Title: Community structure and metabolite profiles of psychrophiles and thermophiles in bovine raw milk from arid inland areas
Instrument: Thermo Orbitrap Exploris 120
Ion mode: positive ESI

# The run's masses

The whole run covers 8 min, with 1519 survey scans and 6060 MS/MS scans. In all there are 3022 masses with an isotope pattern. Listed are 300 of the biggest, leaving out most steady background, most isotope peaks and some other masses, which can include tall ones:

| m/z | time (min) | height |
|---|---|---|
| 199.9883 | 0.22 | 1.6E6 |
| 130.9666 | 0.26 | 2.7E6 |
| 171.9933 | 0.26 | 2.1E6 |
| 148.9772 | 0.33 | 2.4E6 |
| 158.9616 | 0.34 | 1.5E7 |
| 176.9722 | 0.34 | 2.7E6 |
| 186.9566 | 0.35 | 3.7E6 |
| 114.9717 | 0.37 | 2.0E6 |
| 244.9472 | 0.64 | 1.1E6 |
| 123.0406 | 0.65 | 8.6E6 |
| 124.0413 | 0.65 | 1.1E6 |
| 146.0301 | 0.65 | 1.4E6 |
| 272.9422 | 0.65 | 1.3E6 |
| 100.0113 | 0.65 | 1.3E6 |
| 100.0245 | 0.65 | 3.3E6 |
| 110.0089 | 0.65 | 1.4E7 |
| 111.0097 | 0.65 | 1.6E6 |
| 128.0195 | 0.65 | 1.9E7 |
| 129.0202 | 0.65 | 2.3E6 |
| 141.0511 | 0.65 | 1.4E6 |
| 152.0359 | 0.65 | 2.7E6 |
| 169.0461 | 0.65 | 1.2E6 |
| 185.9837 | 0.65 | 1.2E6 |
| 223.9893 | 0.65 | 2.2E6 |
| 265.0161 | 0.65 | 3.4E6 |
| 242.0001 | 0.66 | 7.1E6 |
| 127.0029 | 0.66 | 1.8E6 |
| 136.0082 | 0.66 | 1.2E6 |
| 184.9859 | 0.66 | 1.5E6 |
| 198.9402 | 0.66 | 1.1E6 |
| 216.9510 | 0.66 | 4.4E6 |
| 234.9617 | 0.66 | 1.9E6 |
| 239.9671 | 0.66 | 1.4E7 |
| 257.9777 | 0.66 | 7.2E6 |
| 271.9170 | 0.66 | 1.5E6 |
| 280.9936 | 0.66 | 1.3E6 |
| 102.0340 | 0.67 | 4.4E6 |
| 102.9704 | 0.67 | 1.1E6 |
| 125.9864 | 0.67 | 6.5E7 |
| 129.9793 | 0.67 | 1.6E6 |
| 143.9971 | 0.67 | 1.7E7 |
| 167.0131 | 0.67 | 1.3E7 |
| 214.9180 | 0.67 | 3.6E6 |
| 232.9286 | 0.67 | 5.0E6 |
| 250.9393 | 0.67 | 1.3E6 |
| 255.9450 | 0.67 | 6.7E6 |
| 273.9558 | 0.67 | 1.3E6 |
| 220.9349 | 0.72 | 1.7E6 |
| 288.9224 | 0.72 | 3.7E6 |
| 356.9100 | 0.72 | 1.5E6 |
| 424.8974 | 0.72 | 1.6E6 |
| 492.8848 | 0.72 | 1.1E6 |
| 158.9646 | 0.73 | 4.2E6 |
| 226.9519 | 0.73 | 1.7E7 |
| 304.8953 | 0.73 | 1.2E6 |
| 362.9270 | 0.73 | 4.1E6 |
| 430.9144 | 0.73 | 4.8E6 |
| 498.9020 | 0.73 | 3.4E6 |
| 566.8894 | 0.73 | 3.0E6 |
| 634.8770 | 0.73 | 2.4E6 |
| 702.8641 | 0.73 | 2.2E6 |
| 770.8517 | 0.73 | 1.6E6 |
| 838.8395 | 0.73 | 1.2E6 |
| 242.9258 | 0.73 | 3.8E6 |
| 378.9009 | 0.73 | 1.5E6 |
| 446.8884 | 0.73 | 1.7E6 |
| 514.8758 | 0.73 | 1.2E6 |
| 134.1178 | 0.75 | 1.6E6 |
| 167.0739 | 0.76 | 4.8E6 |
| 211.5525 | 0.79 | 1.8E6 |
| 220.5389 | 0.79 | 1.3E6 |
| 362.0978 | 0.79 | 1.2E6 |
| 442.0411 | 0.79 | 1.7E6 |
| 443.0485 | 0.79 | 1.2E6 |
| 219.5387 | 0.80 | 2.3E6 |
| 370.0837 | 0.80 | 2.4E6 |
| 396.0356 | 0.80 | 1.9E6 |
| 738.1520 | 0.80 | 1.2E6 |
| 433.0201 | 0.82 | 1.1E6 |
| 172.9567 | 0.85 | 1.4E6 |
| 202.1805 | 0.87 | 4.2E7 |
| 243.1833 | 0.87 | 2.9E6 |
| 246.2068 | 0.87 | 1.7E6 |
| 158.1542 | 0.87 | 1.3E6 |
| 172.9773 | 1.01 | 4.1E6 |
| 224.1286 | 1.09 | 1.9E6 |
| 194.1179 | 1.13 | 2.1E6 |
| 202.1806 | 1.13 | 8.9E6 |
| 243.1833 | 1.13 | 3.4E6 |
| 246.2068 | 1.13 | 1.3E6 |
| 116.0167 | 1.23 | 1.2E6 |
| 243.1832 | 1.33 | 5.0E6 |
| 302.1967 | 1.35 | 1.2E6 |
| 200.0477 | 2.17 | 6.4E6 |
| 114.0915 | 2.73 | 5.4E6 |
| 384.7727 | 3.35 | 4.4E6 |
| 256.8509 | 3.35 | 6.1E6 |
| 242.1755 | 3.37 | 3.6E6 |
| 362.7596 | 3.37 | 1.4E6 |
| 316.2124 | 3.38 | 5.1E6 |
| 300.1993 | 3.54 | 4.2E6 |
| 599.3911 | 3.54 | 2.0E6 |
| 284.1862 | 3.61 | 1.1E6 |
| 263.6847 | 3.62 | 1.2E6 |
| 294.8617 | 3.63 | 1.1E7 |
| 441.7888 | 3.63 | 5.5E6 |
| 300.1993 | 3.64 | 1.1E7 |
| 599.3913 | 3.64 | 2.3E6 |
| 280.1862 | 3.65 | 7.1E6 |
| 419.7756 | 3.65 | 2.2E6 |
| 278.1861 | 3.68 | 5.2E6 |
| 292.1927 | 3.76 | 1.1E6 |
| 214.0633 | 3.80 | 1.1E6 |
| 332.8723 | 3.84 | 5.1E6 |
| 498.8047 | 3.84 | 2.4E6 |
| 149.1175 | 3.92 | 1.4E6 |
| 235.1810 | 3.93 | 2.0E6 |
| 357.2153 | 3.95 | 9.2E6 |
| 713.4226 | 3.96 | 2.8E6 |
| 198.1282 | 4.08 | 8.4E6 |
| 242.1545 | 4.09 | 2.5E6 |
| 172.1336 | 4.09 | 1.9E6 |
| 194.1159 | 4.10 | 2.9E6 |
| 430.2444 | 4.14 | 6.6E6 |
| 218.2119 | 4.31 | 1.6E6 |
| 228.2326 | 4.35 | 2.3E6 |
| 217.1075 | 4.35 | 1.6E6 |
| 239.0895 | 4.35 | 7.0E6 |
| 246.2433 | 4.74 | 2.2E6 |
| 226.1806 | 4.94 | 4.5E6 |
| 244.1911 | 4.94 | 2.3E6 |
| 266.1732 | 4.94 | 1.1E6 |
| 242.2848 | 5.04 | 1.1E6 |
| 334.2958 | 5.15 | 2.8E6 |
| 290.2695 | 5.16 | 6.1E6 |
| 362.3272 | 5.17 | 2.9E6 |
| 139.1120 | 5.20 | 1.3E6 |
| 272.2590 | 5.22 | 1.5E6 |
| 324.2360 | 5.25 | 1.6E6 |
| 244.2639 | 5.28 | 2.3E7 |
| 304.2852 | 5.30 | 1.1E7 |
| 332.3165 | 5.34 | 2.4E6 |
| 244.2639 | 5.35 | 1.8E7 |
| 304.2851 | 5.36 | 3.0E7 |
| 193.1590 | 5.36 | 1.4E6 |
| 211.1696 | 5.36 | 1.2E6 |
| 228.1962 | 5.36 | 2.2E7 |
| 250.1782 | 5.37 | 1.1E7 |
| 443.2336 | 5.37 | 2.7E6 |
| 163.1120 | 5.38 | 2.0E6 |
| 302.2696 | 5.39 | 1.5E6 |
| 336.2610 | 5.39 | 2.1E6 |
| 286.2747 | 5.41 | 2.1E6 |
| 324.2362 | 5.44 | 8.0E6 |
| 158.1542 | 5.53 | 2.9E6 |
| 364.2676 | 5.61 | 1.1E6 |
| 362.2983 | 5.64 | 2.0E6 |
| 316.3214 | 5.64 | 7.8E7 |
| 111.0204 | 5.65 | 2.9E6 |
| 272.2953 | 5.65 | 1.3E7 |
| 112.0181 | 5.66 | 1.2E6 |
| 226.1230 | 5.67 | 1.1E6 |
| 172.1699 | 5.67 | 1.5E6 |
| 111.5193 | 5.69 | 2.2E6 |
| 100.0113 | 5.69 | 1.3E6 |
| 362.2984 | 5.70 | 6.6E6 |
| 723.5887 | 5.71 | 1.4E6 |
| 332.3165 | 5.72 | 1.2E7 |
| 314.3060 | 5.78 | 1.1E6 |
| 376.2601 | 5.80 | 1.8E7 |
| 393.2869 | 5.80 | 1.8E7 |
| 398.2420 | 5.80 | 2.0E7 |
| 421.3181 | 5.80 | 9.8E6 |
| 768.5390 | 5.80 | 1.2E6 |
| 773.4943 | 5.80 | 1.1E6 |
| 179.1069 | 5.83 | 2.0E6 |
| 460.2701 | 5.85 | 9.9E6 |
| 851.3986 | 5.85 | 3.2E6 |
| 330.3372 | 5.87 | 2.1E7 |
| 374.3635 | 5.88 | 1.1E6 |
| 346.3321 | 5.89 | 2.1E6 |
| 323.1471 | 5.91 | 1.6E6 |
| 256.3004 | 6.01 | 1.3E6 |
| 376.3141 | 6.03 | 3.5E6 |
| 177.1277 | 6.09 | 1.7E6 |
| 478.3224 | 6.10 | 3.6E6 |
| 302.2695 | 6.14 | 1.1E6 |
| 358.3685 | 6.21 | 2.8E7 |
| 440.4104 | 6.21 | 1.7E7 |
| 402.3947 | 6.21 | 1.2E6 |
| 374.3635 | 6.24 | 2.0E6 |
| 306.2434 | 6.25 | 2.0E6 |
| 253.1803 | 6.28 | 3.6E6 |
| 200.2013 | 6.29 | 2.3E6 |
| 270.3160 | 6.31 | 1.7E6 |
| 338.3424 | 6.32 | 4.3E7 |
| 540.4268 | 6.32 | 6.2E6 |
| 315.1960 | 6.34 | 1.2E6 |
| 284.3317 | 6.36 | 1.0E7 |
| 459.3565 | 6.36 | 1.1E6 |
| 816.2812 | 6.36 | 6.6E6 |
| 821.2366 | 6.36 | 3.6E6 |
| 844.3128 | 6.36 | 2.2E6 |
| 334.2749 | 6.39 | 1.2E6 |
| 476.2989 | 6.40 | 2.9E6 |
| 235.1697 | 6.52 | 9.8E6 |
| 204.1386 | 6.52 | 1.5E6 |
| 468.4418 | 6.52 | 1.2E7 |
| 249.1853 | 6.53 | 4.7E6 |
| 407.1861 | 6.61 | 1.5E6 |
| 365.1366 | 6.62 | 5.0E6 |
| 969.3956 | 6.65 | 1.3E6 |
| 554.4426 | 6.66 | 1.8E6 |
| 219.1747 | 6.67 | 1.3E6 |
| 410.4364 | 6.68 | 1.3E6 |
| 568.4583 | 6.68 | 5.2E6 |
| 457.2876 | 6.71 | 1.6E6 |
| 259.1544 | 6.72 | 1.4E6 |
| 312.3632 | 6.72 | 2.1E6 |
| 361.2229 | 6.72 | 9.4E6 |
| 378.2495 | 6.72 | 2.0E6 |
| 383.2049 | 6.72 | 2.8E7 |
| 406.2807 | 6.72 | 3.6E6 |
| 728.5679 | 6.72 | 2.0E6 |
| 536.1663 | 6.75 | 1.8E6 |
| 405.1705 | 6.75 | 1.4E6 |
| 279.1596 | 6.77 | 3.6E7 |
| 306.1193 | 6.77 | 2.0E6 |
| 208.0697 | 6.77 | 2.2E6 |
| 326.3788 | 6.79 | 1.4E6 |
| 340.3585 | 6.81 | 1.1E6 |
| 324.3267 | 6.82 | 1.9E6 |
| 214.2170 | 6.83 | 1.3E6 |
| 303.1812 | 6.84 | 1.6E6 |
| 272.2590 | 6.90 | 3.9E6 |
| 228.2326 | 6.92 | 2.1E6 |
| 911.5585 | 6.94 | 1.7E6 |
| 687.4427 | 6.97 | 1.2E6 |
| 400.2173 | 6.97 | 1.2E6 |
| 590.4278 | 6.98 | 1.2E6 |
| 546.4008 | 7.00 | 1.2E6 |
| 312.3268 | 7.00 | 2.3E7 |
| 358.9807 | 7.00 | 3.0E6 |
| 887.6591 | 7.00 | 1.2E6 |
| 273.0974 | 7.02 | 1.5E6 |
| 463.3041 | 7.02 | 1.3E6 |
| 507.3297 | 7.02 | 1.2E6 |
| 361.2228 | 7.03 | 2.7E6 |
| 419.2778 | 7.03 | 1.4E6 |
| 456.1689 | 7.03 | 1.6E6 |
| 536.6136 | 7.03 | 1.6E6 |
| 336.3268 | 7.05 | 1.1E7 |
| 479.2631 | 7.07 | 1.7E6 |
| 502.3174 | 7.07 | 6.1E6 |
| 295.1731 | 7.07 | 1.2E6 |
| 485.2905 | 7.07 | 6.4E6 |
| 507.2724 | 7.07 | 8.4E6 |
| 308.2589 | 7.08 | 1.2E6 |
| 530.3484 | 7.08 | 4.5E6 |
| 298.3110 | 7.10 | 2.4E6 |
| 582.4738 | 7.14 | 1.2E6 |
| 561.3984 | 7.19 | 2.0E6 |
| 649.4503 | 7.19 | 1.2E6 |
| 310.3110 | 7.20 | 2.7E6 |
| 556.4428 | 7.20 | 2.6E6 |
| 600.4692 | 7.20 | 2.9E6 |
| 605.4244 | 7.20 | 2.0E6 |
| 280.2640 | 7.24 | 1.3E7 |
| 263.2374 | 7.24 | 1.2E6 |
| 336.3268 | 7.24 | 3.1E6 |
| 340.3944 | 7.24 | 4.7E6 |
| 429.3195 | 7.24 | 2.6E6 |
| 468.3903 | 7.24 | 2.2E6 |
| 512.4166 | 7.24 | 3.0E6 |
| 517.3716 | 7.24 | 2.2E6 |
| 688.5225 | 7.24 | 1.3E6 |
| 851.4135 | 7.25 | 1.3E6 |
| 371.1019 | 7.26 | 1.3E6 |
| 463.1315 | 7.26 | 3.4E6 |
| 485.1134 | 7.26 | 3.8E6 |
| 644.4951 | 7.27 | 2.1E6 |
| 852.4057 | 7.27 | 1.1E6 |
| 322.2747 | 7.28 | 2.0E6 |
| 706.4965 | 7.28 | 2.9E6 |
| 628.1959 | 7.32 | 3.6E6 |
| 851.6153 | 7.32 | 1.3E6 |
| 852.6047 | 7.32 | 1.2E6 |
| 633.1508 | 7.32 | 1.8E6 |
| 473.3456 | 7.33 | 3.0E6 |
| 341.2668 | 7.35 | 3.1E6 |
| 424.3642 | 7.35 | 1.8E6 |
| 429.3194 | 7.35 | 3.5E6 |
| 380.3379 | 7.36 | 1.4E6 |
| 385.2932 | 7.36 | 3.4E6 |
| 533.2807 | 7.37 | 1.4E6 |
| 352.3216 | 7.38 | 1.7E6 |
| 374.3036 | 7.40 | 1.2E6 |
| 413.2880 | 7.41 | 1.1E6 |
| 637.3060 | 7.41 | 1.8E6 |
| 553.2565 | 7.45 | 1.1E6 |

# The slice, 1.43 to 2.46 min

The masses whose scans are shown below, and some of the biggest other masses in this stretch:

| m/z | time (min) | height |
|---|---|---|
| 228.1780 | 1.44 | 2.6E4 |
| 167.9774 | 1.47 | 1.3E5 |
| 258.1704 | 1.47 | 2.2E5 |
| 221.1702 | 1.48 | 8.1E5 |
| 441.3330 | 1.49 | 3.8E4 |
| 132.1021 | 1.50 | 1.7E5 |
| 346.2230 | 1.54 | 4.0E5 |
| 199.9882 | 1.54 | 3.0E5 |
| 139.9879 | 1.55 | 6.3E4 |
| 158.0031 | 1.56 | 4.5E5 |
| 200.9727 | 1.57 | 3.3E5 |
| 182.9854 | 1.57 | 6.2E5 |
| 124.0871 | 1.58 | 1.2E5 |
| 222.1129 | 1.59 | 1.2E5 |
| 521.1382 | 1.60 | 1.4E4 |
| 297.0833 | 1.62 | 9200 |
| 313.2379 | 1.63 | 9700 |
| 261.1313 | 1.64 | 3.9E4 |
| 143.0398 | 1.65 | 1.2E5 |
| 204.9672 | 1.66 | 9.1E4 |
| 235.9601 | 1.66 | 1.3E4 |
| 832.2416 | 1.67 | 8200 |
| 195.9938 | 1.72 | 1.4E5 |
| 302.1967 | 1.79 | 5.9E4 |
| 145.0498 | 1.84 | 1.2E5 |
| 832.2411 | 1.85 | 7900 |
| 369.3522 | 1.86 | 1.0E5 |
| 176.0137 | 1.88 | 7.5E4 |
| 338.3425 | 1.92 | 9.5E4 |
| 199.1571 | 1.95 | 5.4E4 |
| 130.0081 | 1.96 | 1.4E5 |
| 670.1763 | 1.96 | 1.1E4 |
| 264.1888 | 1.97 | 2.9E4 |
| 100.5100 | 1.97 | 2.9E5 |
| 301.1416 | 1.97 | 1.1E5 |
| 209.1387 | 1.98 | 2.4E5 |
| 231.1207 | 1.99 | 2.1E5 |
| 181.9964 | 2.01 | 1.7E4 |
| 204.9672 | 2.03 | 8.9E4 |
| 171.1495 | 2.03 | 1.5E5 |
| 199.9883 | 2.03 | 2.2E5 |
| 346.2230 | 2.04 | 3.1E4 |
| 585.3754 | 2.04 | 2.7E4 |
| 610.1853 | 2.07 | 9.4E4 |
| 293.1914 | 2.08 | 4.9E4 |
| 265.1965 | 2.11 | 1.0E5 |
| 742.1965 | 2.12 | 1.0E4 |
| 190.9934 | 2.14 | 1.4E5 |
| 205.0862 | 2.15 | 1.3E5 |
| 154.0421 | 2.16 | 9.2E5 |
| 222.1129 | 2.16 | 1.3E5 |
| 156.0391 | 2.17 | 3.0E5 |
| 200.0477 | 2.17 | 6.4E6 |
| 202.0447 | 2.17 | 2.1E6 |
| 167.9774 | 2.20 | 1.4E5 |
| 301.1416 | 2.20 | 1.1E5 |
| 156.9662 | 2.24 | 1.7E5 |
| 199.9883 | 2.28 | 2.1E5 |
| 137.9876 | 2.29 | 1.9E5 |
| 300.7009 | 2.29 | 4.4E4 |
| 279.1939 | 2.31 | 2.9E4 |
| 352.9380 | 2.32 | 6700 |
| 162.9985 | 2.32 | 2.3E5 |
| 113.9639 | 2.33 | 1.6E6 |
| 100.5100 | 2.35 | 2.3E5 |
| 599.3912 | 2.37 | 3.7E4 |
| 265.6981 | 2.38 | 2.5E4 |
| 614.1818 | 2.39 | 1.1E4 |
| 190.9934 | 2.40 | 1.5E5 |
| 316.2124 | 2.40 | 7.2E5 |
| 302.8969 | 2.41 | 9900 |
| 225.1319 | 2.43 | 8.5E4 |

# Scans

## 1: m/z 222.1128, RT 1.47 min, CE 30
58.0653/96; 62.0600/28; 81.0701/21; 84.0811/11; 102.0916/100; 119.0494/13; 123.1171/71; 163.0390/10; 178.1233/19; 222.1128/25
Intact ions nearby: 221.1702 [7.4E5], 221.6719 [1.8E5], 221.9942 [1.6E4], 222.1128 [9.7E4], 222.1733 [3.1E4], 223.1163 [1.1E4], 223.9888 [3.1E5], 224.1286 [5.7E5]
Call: Composition C12H16NO3+; not identified further.
Fragment ions:
- 58.0653 = C3H8N+
- 62.0600 = C2H8NO+
- 81.0701 = C6H9+
- 84.0811 = C5H10N+
- 102.0916 = C5H12NO+
- 119.0494 = C8H7O+
- 123.1171 = C9H15+ loss of C3HNO3
- 163.0390 = C9H7O3+ loss of C3H9N
- 178.1233 = C11H16NO+ loss of CO2
- 222.1128 = C12H16NO3+ precursor

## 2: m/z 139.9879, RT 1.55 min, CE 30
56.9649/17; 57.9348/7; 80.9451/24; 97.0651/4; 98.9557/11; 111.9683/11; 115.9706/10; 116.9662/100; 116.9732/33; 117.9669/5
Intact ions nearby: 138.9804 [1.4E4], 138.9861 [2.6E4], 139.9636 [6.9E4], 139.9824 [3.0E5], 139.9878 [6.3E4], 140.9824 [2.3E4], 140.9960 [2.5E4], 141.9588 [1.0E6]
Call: Likely inorganic or metal-containing ion. The spectrum may be mixed.

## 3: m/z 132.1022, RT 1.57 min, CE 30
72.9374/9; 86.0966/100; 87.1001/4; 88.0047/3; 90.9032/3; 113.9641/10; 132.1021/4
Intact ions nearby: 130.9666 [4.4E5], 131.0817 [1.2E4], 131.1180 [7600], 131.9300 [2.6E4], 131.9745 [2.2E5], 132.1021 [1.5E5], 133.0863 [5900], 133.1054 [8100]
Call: Tentatively Isoleucine, CCC(C)C(N)C(=O)O or a related isomer (C6H13NO2, [M+H]+). The spectrum may be mixed.
Fragment ions:
- 86.0966 = C5H12N+ loss of CH2O2
- 132.1021 = C6H14NO2+ precursor

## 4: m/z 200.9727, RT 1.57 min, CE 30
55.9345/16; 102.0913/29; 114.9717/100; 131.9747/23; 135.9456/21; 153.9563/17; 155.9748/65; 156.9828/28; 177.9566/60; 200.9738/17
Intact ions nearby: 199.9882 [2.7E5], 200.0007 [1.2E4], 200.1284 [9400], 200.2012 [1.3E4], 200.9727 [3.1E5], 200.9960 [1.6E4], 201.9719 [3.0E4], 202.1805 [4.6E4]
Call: Likely inorganic or metal-containing ion.

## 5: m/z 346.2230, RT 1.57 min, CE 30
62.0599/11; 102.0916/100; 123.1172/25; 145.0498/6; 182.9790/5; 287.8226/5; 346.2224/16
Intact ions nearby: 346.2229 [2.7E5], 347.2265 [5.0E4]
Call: Composition C17H32NO6+; not identified further.
Fragment ions:
- 62.0599 = C2H8NO+
- 102.0916 = C5H12NO+
- 123.1172 = C9H15+
- 145.0498 = C6H9O4+
- 346.2224 = C17H32NO6+ precursor

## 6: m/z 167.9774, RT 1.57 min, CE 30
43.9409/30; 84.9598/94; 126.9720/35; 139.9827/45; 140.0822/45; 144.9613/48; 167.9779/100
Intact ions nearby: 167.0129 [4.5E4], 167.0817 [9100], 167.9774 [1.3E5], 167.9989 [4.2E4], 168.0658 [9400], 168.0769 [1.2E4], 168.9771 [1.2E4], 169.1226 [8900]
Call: Likely inorganic or metal-containing ion.

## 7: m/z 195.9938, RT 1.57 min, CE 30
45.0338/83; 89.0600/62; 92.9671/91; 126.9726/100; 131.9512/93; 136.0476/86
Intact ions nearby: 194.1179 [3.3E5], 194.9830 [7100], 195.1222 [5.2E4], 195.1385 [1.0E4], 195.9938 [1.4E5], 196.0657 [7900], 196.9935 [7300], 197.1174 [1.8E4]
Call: Likely inorganic or metal-containing ion. This scan alone may not settle the call.

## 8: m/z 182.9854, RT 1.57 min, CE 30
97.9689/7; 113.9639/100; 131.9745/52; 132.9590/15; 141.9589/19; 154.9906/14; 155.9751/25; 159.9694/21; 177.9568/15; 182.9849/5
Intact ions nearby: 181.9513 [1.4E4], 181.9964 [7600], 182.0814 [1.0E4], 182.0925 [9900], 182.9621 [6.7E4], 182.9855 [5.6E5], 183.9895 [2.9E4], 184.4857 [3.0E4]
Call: Likely inorganic or metal-containing ion.

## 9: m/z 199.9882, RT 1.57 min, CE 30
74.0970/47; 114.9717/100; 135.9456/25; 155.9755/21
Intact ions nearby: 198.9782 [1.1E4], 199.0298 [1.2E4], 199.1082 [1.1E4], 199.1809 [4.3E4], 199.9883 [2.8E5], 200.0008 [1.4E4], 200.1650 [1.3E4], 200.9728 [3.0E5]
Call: Likely metal adduct ion.

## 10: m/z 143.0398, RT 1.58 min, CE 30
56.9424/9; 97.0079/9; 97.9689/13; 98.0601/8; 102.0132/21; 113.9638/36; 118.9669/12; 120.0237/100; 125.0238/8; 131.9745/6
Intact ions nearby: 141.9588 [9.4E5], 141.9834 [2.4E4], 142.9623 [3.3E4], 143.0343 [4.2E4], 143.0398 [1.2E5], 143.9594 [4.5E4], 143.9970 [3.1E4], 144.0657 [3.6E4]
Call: By mass alone: 98.0601 C5H8NO+. The spectrum may be mixed.

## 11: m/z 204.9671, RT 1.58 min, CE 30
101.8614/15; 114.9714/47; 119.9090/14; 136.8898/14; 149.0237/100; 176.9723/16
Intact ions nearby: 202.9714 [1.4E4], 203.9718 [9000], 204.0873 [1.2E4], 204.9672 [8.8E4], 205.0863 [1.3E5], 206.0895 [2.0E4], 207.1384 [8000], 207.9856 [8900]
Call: Likely inorganic or metal-containing ion. This scan alone may not settle the call. The spectrum may be mixed.

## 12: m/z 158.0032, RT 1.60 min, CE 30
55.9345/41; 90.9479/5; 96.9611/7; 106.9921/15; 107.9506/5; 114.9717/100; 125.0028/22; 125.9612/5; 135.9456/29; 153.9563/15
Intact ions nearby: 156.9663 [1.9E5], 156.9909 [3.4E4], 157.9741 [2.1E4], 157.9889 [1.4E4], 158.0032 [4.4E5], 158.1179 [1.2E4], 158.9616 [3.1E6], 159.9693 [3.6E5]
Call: Likely inorganic or metal-containing ion.

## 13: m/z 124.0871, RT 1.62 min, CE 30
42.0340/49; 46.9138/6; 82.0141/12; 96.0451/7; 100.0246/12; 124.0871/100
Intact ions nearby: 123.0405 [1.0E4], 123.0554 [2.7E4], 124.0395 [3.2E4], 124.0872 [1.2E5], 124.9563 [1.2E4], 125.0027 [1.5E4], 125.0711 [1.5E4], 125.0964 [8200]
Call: Composition C6H10N3+; not identified further.
Fragment ions:
- 42.0340 = C2H4N+ loss of C4H6N2
- 124.0871 = C6H10N3+ precursor
Candidates for C6H9N3 [M+H]+, with the chance of each:
- 0.15 3,3'-Iminobispropanenitrile, N#CCCNCCC#N
- 0.04 benzene-1,3,5-triamine, Nc1cc(N)cc(N)c1
- 0.03 1-methyl-2-methylidenepyrimidin-4-amine, C=C1N=C(N)C=CN1C
- 0.03 2-amino-4,6-dimethylpyrimidine, Cc1cc(C)nc(N)n1
- 0.75 other

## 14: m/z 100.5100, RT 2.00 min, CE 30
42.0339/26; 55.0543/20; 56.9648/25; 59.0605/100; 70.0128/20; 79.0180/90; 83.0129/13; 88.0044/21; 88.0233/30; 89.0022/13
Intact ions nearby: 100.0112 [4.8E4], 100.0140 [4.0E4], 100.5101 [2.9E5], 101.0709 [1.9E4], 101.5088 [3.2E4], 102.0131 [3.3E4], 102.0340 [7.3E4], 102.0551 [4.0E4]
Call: No confident match or formula.

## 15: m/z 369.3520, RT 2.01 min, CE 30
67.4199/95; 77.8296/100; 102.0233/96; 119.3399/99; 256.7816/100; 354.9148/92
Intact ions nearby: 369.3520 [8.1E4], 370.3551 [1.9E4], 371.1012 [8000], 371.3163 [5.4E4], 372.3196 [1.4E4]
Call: Ion formula probably C27H45+. Some main peaks are unassigned, so the spectrum may be mixed.

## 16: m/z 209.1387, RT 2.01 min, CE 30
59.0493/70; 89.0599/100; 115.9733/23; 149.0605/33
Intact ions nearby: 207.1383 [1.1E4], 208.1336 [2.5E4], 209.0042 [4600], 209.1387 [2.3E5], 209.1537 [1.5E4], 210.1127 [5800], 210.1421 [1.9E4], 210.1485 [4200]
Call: [M+H]+ of C9H20O5; best candidate, uncertain: COCCOCCOCCOCCO. Likely class: Organooxygen compounds.
Fragment ions:
- 59.0493 = C3H7O+
- 89.0599 = C4H9O2+
Candidates for C9H20O5 [M+H]+, with the chance of each:
- 0.57 COCCOCCOCCOCCO
- 0.05 1-methoxy-2-[2-(2-methoxyethoxymethoxy)ethoxy]ethane, COCCOCCOCOCCOC
- 0.04 3-[2-[2-(2-hydroxyethoxy)ethoxy]ethoxy]propan-1-ol, OCCCOCCOCCOCCO (in silico)
- 0.34 other

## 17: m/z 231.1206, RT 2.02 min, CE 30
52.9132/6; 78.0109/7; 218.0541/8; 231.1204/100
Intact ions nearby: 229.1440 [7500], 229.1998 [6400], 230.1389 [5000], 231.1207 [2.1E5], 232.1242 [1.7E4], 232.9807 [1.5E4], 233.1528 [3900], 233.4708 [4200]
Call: Elutes with scan 16, and the two masses fit one molecule, C9H20O5, as [M+H]+ there and [M+Na]+ here. So this ion is probably C9H20NaO5+.

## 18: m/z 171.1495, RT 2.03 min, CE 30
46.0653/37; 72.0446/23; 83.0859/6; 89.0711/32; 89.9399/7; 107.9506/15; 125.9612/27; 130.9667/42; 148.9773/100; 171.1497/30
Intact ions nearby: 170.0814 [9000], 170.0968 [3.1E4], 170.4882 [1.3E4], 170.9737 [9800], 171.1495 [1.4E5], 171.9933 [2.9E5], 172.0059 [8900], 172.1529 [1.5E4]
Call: Ion formula probably C9H19N2O+. Some main peaks are unassigned, so the spectrum may be mixed.

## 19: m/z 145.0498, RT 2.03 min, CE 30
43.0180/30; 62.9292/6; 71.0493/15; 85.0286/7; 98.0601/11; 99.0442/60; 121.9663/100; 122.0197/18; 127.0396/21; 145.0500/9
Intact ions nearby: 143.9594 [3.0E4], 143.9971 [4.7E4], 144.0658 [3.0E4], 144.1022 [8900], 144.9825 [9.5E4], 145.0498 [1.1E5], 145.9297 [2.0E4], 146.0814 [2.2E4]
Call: Composition C6H9O4+; not identified further. Some main peaks are unassigned, so the spectrum may be mixed.

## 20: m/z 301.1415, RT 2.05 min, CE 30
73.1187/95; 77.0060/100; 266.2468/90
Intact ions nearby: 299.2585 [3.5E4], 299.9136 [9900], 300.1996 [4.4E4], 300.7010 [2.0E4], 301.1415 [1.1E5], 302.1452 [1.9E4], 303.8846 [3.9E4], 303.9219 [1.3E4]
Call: Composition C16H22NaO4+; not identified further. This ion alone may not settle the call. Some main peaks are unassigned, so the spectrum may be mixed.

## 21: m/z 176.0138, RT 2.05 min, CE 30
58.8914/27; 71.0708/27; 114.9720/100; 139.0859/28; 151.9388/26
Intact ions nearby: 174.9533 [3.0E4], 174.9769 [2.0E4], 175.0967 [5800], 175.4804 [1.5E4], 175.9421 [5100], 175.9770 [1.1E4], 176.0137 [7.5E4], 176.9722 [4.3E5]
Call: Likely inorganic or metal-containing ion.

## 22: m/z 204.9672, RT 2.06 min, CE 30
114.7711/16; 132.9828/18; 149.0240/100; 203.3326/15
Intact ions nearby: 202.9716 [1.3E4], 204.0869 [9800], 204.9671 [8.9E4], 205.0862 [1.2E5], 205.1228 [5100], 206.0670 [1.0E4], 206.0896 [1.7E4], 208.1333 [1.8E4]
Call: Likely inorganic or metal-containing ion. This scan alone may not settle the call. The spectrum may be mixed.

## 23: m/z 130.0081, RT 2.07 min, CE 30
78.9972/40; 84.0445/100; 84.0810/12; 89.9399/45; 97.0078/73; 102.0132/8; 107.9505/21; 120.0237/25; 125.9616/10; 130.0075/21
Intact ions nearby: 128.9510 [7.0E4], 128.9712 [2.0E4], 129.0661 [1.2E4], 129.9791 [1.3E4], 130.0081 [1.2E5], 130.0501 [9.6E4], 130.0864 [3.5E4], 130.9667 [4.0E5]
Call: No confident match or formula. The spectrum may be mixed.

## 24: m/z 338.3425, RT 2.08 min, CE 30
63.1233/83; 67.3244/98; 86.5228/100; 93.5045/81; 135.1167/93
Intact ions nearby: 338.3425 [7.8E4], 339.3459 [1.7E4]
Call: Composition C22H44NO+; not identified further. This scan alone may not settle the call. Some main peaks are unassigned, so the spectrum may be mixed.

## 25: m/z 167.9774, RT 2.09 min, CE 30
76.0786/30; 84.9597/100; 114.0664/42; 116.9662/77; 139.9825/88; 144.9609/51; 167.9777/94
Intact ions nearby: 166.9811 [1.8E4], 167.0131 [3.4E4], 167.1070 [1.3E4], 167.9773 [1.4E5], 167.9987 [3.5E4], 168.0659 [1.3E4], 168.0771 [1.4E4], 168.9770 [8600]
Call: Likely inorganic or metal-containing ion.

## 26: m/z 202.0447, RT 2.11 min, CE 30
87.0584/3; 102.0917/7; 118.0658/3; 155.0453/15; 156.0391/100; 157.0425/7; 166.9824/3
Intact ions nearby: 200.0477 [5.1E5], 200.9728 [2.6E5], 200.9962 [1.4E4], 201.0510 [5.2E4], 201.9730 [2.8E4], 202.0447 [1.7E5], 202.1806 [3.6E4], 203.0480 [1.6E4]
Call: Composition C9H11ClNO2+; not identified further. What was isolated is the M+2 isotope of that ion.

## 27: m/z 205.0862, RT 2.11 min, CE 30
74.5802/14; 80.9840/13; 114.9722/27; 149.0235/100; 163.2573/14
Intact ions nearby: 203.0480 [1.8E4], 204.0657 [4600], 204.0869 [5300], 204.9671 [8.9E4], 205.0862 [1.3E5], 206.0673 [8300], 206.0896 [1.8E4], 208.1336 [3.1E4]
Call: Composition C12H13O3+; not identified further.
Fragment ions:
- 149.0235 = C8H5O3+ loss of C4H8
Candidates for C12H14O4 [M+H-H2O]+, with the chance of each:
- 0.14 Monobutyl phthalate, CCCCOC(=O)c1ccccc1C(=O)O
- 0.86 other

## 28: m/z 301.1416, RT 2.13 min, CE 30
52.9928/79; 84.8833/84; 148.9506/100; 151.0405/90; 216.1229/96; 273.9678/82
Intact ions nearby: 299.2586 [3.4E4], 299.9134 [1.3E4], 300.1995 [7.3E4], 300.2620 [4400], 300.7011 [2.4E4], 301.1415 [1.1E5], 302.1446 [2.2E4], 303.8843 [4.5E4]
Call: Composition C16H22NaO4+; not identified further. This ion alone may not settle the call. Some main peaks are unassigned, so the spectrum may be mixed.

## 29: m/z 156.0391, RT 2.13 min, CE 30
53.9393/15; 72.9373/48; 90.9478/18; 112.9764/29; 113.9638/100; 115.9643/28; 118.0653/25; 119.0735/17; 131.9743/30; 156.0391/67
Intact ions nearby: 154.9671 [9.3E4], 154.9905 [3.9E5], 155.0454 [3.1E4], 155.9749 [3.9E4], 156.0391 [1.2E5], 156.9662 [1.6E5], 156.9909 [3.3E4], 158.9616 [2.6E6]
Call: Likely inorganic or metal-containing ion.

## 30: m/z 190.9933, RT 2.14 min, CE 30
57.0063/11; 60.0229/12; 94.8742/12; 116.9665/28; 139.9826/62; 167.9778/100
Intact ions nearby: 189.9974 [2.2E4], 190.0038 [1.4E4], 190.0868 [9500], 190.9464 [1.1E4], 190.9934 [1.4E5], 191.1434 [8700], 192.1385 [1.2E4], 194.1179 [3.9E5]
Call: Likely inorganic or metal-containing ion.

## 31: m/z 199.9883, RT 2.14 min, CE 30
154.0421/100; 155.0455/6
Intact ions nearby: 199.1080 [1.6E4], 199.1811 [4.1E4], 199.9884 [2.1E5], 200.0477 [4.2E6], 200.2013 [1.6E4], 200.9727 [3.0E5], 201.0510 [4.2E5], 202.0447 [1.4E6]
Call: Likely inorganic or metal-containing ion. This scan alone may not settle the call. The spectrum may be mixed.

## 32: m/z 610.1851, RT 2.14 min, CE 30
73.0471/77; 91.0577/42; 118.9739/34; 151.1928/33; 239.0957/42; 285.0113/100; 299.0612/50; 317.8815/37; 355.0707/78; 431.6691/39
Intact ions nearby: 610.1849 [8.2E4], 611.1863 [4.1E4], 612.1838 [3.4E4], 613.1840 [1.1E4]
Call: Likely siloxane background ion. This scan alone may not settle the call.

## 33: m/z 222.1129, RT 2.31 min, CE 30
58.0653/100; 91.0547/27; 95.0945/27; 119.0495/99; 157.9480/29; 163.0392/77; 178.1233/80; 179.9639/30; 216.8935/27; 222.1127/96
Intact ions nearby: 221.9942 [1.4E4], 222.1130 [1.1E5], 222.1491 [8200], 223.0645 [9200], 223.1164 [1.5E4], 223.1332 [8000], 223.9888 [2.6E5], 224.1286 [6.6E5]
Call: Composition C12H16NO3+; not identified further.
Fragment ions:
- 58.0653 = C3H8N+
- 91.0547 = C7H7+
- 119.0495 = C8H7O+
- 163.0392 = C9H7O3+ loss of C3H9N
- 178.1233 = C11H16NO+ loss of CO2
- 222.1127 = C12H16NO3+ precursor

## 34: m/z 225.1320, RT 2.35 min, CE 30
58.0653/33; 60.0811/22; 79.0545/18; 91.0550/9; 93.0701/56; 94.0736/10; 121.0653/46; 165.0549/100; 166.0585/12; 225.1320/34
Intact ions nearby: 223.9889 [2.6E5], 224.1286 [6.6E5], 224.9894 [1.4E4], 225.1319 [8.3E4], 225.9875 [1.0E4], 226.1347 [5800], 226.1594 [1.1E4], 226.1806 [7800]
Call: Composition C12H18NO3+; not identified further. What was isolated is the M+1 isotope of that ion.

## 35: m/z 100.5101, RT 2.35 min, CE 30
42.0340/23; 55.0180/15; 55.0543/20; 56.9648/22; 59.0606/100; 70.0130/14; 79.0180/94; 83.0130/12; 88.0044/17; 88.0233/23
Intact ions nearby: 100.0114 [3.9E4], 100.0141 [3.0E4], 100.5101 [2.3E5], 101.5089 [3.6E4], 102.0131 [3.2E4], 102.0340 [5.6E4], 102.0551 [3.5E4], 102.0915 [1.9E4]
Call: Unassigned.

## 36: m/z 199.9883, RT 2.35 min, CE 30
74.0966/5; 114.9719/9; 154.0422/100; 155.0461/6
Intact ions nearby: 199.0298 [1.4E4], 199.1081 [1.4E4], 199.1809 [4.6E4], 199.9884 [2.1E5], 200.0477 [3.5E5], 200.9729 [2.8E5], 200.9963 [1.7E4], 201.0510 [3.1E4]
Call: Likely iron adduct ion: FeC5H8N2O3+. This scan alone may not settle the call. The spectrum may be mixed.

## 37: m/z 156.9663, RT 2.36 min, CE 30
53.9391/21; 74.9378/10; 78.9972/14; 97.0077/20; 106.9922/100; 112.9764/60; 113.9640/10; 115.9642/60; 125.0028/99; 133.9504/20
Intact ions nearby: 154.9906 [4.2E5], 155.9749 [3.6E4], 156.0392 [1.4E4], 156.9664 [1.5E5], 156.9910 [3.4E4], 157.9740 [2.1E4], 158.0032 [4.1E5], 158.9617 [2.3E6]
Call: Likely inorganic or metal-containing ion.

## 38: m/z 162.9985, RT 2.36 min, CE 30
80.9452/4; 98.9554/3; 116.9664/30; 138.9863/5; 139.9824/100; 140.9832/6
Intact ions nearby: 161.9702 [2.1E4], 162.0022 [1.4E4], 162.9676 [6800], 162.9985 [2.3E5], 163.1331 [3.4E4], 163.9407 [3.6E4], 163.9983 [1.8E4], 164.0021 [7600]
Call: Likely inorganic or metal-containing ion.

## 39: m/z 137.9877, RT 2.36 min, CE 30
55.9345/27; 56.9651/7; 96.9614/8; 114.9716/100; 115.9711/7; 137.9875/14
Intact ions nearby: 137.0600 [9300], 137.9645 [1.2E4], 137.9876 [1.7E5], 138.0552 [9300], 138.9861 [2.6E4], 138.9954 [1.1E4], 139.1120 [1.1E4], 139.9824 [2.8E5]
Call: Likely inorganic or metal-containing ion.

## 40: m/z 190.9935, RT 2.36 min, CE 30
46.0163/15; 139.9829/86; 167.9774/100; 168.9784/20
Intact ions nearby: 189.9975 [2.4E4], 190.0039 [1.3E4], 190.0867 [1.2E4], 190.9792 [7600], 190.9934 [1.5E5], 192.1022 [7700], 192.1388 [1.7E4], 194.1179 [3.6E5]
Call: Likely inorganic or metal-containing ion. This scan alone may not settle the call.

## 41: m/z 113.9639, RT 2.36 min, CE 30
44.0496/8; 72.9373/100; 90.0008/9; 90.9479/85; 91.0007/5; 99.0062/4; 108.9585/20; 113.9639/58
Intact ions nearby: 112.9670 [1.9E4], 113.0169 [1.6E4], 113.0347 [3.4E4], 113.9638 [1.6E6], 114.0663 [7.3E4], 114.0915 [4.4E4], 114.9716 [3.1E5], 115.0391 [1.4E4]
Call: Likely iron adduct ion: FeC2H4NO+.

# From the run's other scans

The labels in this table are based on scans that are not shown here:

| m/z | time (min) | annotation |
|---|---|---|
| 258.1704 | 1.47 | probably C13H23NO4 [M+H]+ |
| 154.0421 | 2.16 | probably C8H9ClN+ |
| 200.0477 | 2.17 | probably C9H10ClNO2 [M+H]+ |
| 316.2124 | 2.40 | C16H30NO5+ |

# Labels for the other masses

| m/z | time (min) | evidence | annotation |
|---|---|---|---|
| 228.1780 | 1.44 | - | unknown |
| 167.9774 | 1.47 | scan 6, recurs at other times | probably an inorganic or metal-containing ion (perhaps background, or a peak's tail) |
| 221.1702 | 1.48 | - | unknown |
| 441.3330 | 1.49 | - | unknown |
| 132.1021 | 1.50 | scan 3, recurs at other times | tentatively Isoleucine or an isomer, C6H13NO2 [M+H]+ (the spectrum may be mixed) (perhaps background, or a peak's tail) |
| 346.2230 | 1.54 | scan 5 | C17H32NO6+ |
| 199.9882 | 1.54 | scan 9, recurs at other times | probably a metal adduct ion (perhaps background, or a peak's tail) |
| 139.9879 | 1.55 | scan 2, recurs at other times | probably an inorganic or metal-containing ion (perhaps background, or a peak's tail) |
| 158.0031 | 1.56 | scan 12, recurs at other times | probably an inorganic or metal-containing ion (perhaps background, or a peak's tail) |
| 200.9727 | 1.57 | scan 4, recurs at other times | probably an inorganic or metal-containing ion (perhaps background, or a peak's tail) |
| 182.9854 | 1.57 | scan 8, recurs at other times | probably an inorganic or metal-containing ion (perhaps background, or a peak's tail) |
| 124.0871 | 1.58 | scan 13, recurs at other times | C6H10N3+ (perhaps background, or a peak's tail) |
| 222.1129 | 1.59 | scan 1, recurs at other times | C12H16NO3+ (perhaps background, or a peak's tail) |
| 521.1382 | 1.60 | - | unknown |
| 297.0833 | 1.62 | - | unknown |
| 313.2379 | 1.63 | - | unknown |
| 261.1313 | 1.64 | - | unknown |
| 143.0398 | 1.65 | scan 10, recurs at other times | unknown (perhaps background, or a peak's tail) |
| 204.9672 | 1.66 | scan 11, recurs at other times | probably an inorganic or metal-containing ion (perhaps background, or a peak's tail) |
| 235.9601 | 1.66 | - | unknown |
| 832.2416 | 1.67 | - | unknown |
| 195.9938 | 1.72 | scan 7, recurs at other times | probably an inorganic or metal-containing ion (perhaps background, or a peak's tail) |
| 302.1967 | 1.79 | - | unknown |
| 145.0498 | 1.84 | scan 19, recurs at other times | probably C6H9O4+ (the spectrum may be mixed) (perhaps background, or a peak's tail) |
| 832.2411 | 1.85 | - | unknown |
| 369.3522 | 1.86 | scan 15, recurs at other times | tentatively C27H45+ (the spectrum may be mixed) (perhaps background, or a peak's tail) |
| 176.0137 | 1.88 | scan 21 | probably an inorganic or metal-containing ion |
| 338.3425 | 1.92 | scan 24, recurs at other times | probably C22H44NO+ (the spectrum may be mixed) (perhaps background, or a peak's tail) |
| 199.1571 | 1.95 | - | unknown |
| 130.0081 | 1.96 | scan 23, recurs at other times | unknown (perhaps background, or a peak's tail) |
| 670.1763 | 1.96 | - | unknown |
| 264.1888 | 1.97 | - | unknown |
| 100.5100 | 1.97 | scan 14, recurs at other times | unknown (perhaps background, or a peak's tail) |
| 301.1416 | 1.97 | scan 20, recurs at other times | probably C16H22NaO4+ (the spectrum may be mixed) (perhaps background, or a peak's tail) |
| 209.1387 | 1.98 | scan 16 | tentatively COCCOCCOCCOCCO, C9H20O5 [M+H]+, usually a lab contaminant |
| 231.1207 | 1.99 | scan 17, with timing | probably [M+Na]+ of the molecule that gives 209.1387 (tentatively COCCOCCOCCOCCO), usually a lab contaminant |
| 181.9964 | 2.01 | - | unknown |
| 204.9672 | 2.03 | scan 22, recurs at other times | probably an inorganic or metal-containing ion (perhaps background, or a peak's tail) |
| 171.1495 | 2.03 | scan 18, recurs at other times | tentatively C9H19N2O+ (the spectrum may be mixed) (perhaps background, or a peak's tail) |
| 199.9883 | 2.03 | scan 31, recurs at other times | probably an inorganic or metal-containing ion (perhaps background, or a peak's tail) |
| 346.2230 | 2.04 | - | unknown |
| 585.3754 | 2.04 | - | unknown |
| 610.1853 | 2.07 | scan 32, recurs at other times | probably a siloxane background ion (perhaps background, or a peak's tail) |
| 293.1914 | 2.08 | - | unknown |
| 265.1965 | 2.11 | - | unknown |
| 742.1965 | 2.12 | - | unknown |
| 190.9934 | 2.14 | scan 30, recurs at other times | probably an inorganic or metal-containing ion (perhaps background, or a peak's tail) |
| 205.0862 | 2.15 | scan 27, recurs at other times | C12H13O3+ (perhaps background, or a peak's tail) |
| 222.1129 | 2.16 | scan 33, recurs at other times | C12H16NO3+ (perhaps background, or a peak's tail) |
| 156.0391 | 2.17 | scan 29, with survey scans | probably an isotope peak of 154.0421 |
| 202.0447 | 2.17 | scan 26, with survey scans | probably an isotope peak of 200.0477 |
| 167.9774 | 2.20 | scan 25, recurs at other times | probably an inorganic or metal-containing ion (perhaps background, or a peak's tail) |
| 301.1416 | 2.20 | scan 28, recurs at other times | probably C16H22NaO4+ (the spectrum may be mixed) (perhaps background, or a peak's tail) |
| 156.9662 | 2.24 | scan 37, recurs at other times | probably an inorganic or metal-containing ion (perhaps background, or a peak's tail) |
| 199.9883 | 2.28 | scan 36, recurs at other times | probably an iron adduct ion (perhaps background, or a peak's tail) |
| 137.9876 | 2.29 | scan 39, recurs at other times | probably an inorganic or metal-containing ion (perhaps background, or a peak's tail) |
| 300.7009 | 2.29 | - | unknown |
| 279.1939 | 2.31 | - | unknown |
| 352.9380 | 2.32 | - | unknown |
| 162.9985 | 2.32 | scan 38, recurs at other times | probably an inorganic or metal-containing ion (perhaps background, or a peak's tail) |
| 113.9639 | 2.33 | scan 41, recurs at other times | probably an iron adduct ion (perhaps background, or a peak's tail) |
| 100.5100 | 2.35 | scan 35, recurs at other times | unknown (perhaps background, or a peak's tail) |
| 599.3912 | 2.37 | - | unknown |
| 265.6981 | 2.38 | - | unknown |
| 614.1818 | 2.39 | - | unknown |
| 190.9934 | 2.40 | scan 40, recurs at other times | probably an inorganic or metal-containing ion (perhaps background, or a peak's tail) |
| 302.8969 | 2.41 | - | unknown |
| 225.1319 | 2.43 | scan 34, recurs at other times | perhaps an isotope peak of C12H18NO3+ (perhaps background, or a peak's tail) |

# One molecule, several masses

- At 1.98 min, 2 masses probably come from one molecule, tentatively COCCOCCOCCOCCO (C9H20O5), usually a lab contaminant: 209.1387 [M+H]+ and 231.1207 [M+Na]+.